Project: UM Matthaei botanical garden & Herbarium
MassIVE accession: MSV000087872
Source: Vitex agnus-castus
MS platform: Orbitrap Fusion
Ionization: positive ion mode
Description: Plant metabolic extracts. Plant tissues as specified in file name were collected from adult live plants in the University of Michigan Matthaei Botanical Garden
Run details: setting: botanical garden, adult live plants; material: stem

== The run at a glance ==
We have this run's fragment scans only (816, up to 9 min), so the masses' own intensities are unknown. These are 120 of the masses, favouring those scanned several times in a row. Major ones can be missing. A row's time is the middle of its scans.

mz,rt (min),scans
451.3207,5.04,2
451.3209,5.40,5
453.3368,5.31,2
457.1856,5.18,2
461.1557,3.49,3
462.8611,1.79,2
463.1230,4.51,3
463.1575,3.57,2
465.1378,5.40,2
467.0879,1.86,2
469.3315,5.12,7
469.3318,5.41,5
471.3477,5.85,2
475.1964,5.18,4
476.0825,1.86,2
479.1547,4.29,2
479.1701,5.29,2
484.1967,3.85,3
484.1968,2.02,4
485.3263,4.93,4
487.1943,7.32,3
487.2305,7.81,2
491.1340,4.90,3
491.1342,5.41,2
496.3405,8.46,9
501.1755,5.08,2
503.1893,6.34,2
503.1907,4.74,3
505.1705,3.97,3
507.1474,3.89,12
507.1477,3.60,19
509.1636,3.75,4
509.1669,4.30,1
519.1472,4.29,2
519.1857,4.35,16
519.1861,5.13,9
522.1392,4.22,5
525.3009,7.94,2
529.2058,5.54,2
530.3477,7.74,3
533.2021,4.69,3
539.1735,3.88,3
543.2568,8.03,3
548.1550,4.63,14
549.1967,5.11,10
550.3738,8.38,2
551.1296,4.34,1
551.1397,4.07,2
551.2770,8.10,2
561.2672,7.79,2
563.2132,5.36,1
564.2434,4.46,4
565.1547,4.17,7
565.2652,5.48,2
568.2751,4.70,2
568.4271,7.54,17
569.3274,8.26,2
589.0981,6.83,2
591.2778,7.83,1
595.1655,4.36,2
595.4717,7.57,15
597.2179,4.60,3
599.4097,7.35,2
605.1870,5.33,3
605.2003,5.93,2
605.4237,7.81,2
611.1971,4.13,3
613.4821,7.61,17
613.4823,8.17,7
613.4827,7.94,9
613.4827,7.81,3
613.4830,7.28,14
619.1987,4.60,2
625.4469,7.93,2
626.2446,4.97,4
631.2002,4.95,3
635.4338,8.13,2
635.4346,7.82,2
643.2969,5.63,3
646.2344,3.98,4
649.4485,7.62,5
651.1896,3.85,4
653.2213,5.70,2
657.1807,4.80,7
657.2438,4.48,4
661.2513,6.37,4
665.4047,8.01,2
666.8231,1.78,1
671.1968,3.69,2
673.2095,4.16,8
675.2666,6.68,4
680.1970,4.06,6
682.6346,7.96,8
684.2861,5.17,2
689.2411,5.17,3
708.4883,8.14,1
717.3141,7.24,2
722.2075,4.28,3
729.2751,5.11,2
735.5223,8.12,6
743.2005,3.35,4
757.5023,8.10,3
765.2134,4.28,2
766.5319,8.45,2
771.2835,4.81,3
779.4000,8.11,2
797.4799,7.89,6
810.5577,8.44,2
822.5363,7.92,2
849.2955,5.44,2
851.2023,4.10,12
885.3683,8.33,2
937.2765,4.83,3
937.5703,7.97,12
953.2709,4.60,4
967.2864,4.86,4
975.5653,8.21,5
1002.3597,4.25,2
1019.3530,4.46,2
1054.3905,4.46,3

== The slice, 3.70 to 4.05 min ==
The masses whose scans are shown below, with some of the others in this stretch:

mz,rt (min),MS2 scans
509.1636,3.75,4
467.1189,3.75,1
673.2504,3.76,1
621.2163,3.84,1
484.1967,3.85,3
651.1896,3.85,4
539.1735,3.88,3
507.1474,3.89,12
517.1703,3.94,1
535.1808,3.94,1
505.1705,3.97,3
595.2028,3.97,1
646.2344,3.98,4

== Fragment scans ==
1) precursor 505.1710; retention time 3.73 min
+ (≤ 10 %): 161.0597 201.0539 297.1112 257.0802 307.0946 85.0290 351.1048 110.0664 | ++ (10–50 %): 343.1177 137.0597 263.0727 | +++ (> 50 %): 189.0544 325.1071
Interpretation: Composition C25H29O11+; not identified further.
Peaks:
  137.0597 C8H9O2+
  161.0597 C10H9O2+
  189.0544 C11H9O3+
  201.0539 C12H9O3+
  297.1112 C18H17O4+
  325.1071 C19H17O5+ loss of C6H12O6
  343.1177 C19H19O6+ loss of C6H10O5

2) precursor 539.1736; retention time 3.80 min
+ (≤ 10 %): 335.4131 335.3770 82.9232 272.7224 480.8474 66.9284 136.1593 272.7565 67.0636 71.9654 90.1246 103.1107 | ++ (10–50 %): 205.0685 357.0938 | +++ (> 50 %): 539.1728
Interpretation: Best ion formula, uncertain: C23H32NaO13+.

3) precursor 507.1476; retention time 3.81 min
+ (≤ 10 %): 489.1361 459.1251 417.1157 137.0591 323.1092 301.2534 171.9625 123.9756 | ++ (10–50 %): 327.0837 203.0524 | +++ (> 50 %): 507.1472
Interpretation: C22H28NaO12+; most likely C22H28O12 as [M+Na]+. No structure assigned.
Structure candidates for C22H28O12 [M+Na]+, most likely first:
  O=C(OC1CC(O)(CO)C2C(OC3OC(CO)C(O)C(O)C3O)OC=CC12)c1ccc(O)cc1 (0.08)
  3,4-Dihydrocatalposide, O=C(OC1C2CCOC(OC3OC(CO)C(O)C(O)C3O)C2C2(CO)OC12)c1ccc(O)cc1 (0.04)
  not listed (0.88)
Peaks:
  203.0524 C6H12NaO6+
  327.0837 C16H16NaO6+ loss of C6H12O6
  489.1361 C22H26NaO11+ loss of H2O
  507.1472 precursor

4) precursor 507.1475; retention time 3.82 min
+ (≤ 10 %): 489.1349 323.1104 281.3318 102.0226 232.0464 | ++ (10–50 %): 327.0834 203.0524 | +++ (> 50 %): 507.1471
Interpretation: C22H28NaO12+; most likely C22H28O12 as [M+Na]+. No structure assigned.
Structure candidates for C22H28O12 [M+Na]+, most likely first:
  O=C(OC1CC(O)(CO)C2C(OC3OC(CO)C(O)C(O)C3O)OC=CC12)c1ccc(O)cc1 (0.08)
  3,4-Dihydrocatalposide, O=C(OC1C2CCOC(OC3OC(CO)C(O)C(O)C3O)C2C2(CO)OC12)c1ccc(O)cc1 (0.04)
  not listed (0.88)
Peaks:
  203.0524 C6H12NaO6+
  327.0834 C16H16NaO6+ loss of C6H12O6
  489.1349 C22H26NaO11+ loss of H2O
  507.1471 precursor

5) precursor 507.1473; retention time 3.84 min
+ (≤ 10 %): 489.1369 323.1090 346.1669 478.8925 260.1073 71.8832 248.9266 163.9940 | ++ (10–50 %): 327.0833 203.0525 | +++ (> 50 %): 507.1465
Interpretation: C22H28NaO12+; most likely C22H28O12 as [M+Na]+. No structure assigned.
Structure candidates for C22H28O12 [M+Na]+, most likely first:
  O=C(OC1CC(O)(CO)C2C(OC3OC(CO)C(O)C(O)C3O)OC=CC12)c1ccc(O)cc1 (0.08)
  3,4-Dihydrocatalposide, O=C(OC1C2CCOC(OC3OC(CO)C(O)C(O)C3O)C2C2(CO)OC12)c1ccc(O)cc1 (0.04)
  not listed (0.88)
Peaks:
  203.0525 C6H12NaO6+
  323.1090 C14H20NaO7+ loss of C8H8O5
  327.0833 C16H16NaO6+ loss of C6H12O6
  489.1369 C22H26NaO11+ loss of H2O
  507.1465 precursor

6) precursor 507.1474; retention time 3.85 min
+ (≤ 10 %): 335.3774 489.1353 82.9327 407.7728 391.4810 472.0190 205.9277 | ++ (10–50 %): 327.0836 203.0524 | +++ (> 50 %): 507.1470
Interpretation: C22H28NaO12+; most likely C22H28O12 as [M+Na]+. No structure assigned.
Structure candidates for C22H28O12 [M+Na]+, most likely first:
  O=C(OC1CC(O)(CO)C2C(OC3OC(CO)C(O)C(O)C3O)OC=CC12)c1ccc(O)cc1 (0.08)
  3,4-Dihydrocatalposide, O=C(OC1C2CCOC(OC3OC(CO)C(O)C(O)C3O)C2C2(CO)OC12)c1ccc(O)cc1 (0.04)
  not listed (0.88)
Peaks:
  203.0524 C6H12NaO6+
  327.0836 C16H16NaO6+ loss of C6H12O6
  489.1353 C22H26NaO11+ loss of H2O
  507.1470 precursor

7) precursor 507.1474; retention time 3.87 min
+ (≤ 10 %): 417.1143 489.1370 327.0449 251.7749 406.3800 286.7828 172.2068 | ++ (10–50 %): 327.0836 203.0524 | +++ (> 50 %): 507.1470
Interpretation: C22H28NaO12+; most likely C22H28O12 as [M+Na]+. No structure assigned.
Structure candidates for C22H28O12 [M+Na]+, most likely first:
  O=C(OC1CC(O)(CO)C2C(OC3OC(CO)C(O)C(O)C3O)OC=CC12)c1ccc(O)cc1 (0.08)
  3,4-Dihydrocatalposide, O=C(OC1C2CCOC(OC3OC(CO)C(O)C(O)C3O)C2C2(CO)OC12)c1ccc(O)cc1 (0.04)
  not listed (0.88)
Peaks:
  203.0524 C6H12NaO6+
  327.0836 C16H16NaO6+ loss of C6H12O6
  417.1143 C19H22NaO9+ loss of C3H6O3
  489.1370 C22H26NaO11+ loss of H2O
  507.1470 precursor

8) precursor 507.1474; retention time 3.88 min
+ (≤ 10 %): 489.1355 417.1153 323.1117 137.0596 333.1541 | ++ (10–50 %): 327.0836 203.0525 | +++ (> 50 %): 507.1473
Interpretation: C22H28NaO12+; most likely C22H28O12 as [M+Na]+. No structure assigned.
Structure candidates for C22H28O12 [M+Na]+, most likely first:
  O=C(OC1CC(O)(CO)C2C(OC3OC(CO)C(O)C(O)C3O)OC=CC12)c1ccc(O)cc1 (0.08)
  3,4-Dihydrocatalposide, O=C(OC1C2CCOC(OC3OC(CO)C(O)C(O)C3O)C2C2(CO)OC12)c1ccc(O)cc1 (0.04)
  not listed (0.88)
Peaks:
  203.0525 C6H12NaO6+
  327.0836 C16H16NaO6+ loss of C6H12O6
  417.1153 C19H22NaO9+ loss of C3H6O3
  489.1355 C22H26NaO11+ loss of H2O
  507.1473 precursor

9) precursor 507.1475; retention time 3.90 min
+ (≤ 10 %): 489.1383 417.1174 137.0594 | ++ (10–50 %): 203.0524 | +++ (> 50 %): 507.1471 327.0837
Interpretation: C22H28NaO12+; most likely C22H28O12 as [M+Na]+. No structure assigned.
Structure candidates for C22H28O12 [M+Na]+, most likely first:
  O=C(OC1CC(O)(CO)C2C(OC3OC(CO)C(O)C(O)C3O)OC=CC12)c1ccc(O)cc1 (0.08)
  3,4-Dihydrocatalposide, O=C(OC1C2CCOC(OC3OC(CO)C(O)C(O)C3O)C2C2(CO)OC12)c1ccc(O)cc1 (0.04)
  not listed (0.88)
Peaks:
  203.0524 C6H12NaO6+
  327.0837 C16H16NaO6+ loss of C6H12O6
  489.1383 C22H26NaO11+ loss of H2O
  507.1471 precursor

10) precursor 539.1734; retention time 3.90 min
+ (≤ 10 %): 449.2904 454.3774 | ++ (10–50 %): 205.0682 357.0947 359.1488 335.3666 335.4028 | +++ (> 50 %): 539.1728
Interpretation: C23H32NaO13+; most likely C23H32O13 as [M+Na]+. No structure assigned.
Peaks:
  205.0682 C6H14NaO6+
  357.0947 C17H18NaO7+ loss of C6H14O6
  539.1728 precursor

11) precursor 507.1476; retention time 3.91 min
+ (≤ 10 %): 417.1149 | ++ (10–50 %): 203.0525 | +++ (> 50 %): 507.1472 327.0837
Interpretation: C22H28NaO12+; most likely C22H28O12 as [M+Na]+. No structure assigned.
Structure candidates for C22H28O12 [M+Na]+, most likely first:
  O=C(OC1CC(O)(CO)C2C(OC3OC(CO)C(O)C(O)C3O)OC=CC12)c1ccc(O)cc1 (0.08)
  3,4-Dihydrocatalposide, O=C(OC1C2CCOC(OC3OC(CO)C(O)C(O)C3O)C2C2(CO)OC12)c1ccc(O)cc1 (0.04)
  not listed (0.88)
Peaks:
  203.0525 C6H12NaO6+
  327.0837 C16H16NaO6+ loss of C6H12O6
  507.1472 precursor

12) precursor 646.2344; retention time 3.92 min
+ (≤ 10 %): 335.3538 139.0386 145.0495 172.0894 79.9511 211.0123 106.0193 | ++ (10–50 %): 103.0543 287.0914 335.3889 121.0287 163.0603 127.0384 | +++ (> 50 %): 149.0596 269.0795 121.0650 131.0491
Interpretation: C28H40NO16+; most likely C28H36O16 as [M+NH4]+. No structure assigned.
Structure candidates for C28H36O16 [M+NH4]+, most likely first:
  O=C(OCC1=CC(OC2OC(CO)C(O)C(O)C2O)C2C=COC(OC3OC(CO)C(O)C(O)C3O)C12)c1ccc(O)cc1 (in silico) (0.07)
  O=C(OCC1=CC(O)C2C=COC(OC3OC(COC4OC(CO)C(O)C(O)C4O)C(O)C(O)C3O)C12)c1ccc(O)cc1 (in silico) (0.03)
  not listed (0.90)
Peaks:
  103.0543 C8H7+
  121.0287 C7H5O2+
  121.0650 C8H9O+
  127.0384 C6H7O3+
  131.0491 C9H7O+
  139.0386 C7H7O3+
  145.0495 C6H9O4+
  149.0596 C9H9O2+
  163.0603 C6H11O5+
  287.0914 C16H15O5+

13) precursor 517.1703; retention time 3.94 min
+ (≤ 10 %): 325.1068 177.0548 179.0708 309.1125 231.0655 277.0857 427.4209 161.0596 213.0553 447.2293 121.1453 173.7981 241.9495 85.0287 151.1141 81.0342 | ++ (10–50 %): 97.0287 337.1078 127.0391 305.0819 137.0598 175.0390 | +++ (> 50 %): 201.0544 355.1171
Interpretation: Composition C26H29O11+; not identified further.
Peaks:
  97.0287 C5H5O2+
  127.0391 C6H7O3+
  137.0598 C8H9O2+
  175.0390 C10H7O3+
  177.0548 C10H9O3+
  179.0708 C10H11O3+
  201.0544 C12H9O3+
  231.0655 C13H11O4+
  277.0857 C18H13O3+
  305.0819 C19H13O4+
  309.1125 C19H17O4+
  325.1068 C19H17O5+ loss of C7H12O6
  337.1078 C20H17O5+ loss of C6H12O6
  355.1171 C20H19O6+ loss of C6H10O5

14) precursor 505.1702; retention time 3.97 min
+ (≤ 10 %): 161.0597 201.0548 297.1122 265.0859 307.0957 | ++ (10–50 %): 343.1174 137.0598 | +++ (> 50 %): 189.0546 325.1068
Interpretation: Composition C25H29O11+; not identified further.
Peaks:
  137.0598 C8H9O2+
  161.0597 C10H9O2+
  189.0546 C11H9O3+
  201.0548 C12H9O3+
  297.1122 C18H17O4+
  325.1068 C19H17O5+ loss of C6H12O6
  343.1174 C19H19O6+ loss of C6H10O5

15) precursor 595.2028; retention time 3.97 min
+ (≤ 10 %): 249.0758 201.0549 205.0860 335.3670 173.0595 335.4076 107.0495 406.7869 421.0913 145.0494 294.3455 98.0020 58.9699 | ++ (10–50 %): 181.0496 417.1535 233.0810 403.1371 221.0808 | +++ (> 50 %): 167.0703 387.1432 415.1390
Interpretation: [M+H-H2O]+ of C28H36O15; a weak lead is COc1cc(C2OCC3(O)C(c4cc(OC)c(OC5OC(CO)C(O)C(O)C5O)c(OC)c4)OCC23O)cc(OC)c1O or something close to it. Class: Lignan glycosides.
Peaks:
  107.0495 C7H7O+
  167.0703 C9H11O3+
  173.0595 C11H9O2+
  181.0496 C9H9O4+
  201.0549 C12H9O3+
  205.0860 C12H13O3+
  221.0808 C12H13O4+
  233.0810 C13H13O4+
  249.0758 C13H13O5+
  387.1432 C21H23O7+
  403.1371 C21H23O8+ loss of C7H12O6
  415.1390 C22H23O8+ loss of C6H12O6
  417.1535 C22H25O8+ loss of C6H10O6

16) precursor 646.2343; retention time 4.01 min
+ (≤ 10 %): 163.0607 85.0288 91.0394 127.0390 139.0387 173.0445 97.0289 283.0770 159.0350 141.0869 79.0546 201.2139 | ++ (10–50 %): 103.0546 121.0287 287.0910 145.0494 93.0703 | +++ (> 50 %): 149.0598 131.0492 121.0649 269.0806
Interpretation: C28H40NO16+; most likely C28H36O16 as [M+NH4]+. No structure assigned.
Structure candidates for C28H36O16 [M+NH4]+, most likely first:
  O=C(OCC1=CC(OC2OC(CO)C(O)C(O)C2O)C2C=COC(OC3OC(CO)C(O)C(O)C3O)C12)c1ccc(O)cc1 (in silico) (0.07)
  O=C(OCC1=CC(O)C2C=COC(OC3OC(COC4OC(CO)C(O)C(O)C4O)C(O)C(O)C3O)C12)c1ccc(O)cc1 (in silico) (0.03)
  not listed (0.90)
Peaks:
  85.0288 C4H5O2+
  91.0394 C3H7O3+
  93.0703 C7H9+
  103.0546 C8H7+
  121.0287 C7H5O2+
  121.0649 C8H9O+
  127.0390 C6H7O3+
  131.0492 C9H7O+
  139.0387 C7H7O3+
  145.0494 C6H9O4+
  149.0598 C9H9O2+
  163.0607 C6H11O5+
  173.0445 C7H9O5+
  269.0806 C16H13O4+
  287.0910 C16H15O5+

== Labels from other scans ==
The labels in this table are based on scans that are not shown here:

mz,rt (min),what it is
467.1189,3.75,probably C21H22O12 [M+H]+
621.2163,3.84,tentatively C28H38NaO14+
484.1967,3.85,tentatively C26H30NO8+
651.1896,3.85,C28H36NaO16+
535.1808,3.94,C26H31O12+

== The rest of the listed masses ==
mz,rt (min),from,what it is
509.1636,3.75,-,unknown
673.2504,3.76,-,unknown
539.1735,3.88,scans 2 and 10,probably C23H32O13 [M+Na]+
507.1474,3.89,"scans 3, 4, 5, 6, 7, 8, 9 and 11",probably C22H28O12 [M+Na]+
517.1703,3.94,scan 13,C26H29O11+
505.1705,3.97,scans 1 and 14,C25H29O11+
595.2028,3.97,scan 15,"tentatively COc1cc(C2OCC3(O)C(c4cc(OC)c(OC5OC(CO)C(O)C(O)C5O)c(OC)c4)OCC23O)cc(OC)c1O or an isomer, C28H36O15 [M+H-H2O]+"
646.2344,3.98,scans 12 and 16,probably C28H36O16 [M+NH4]+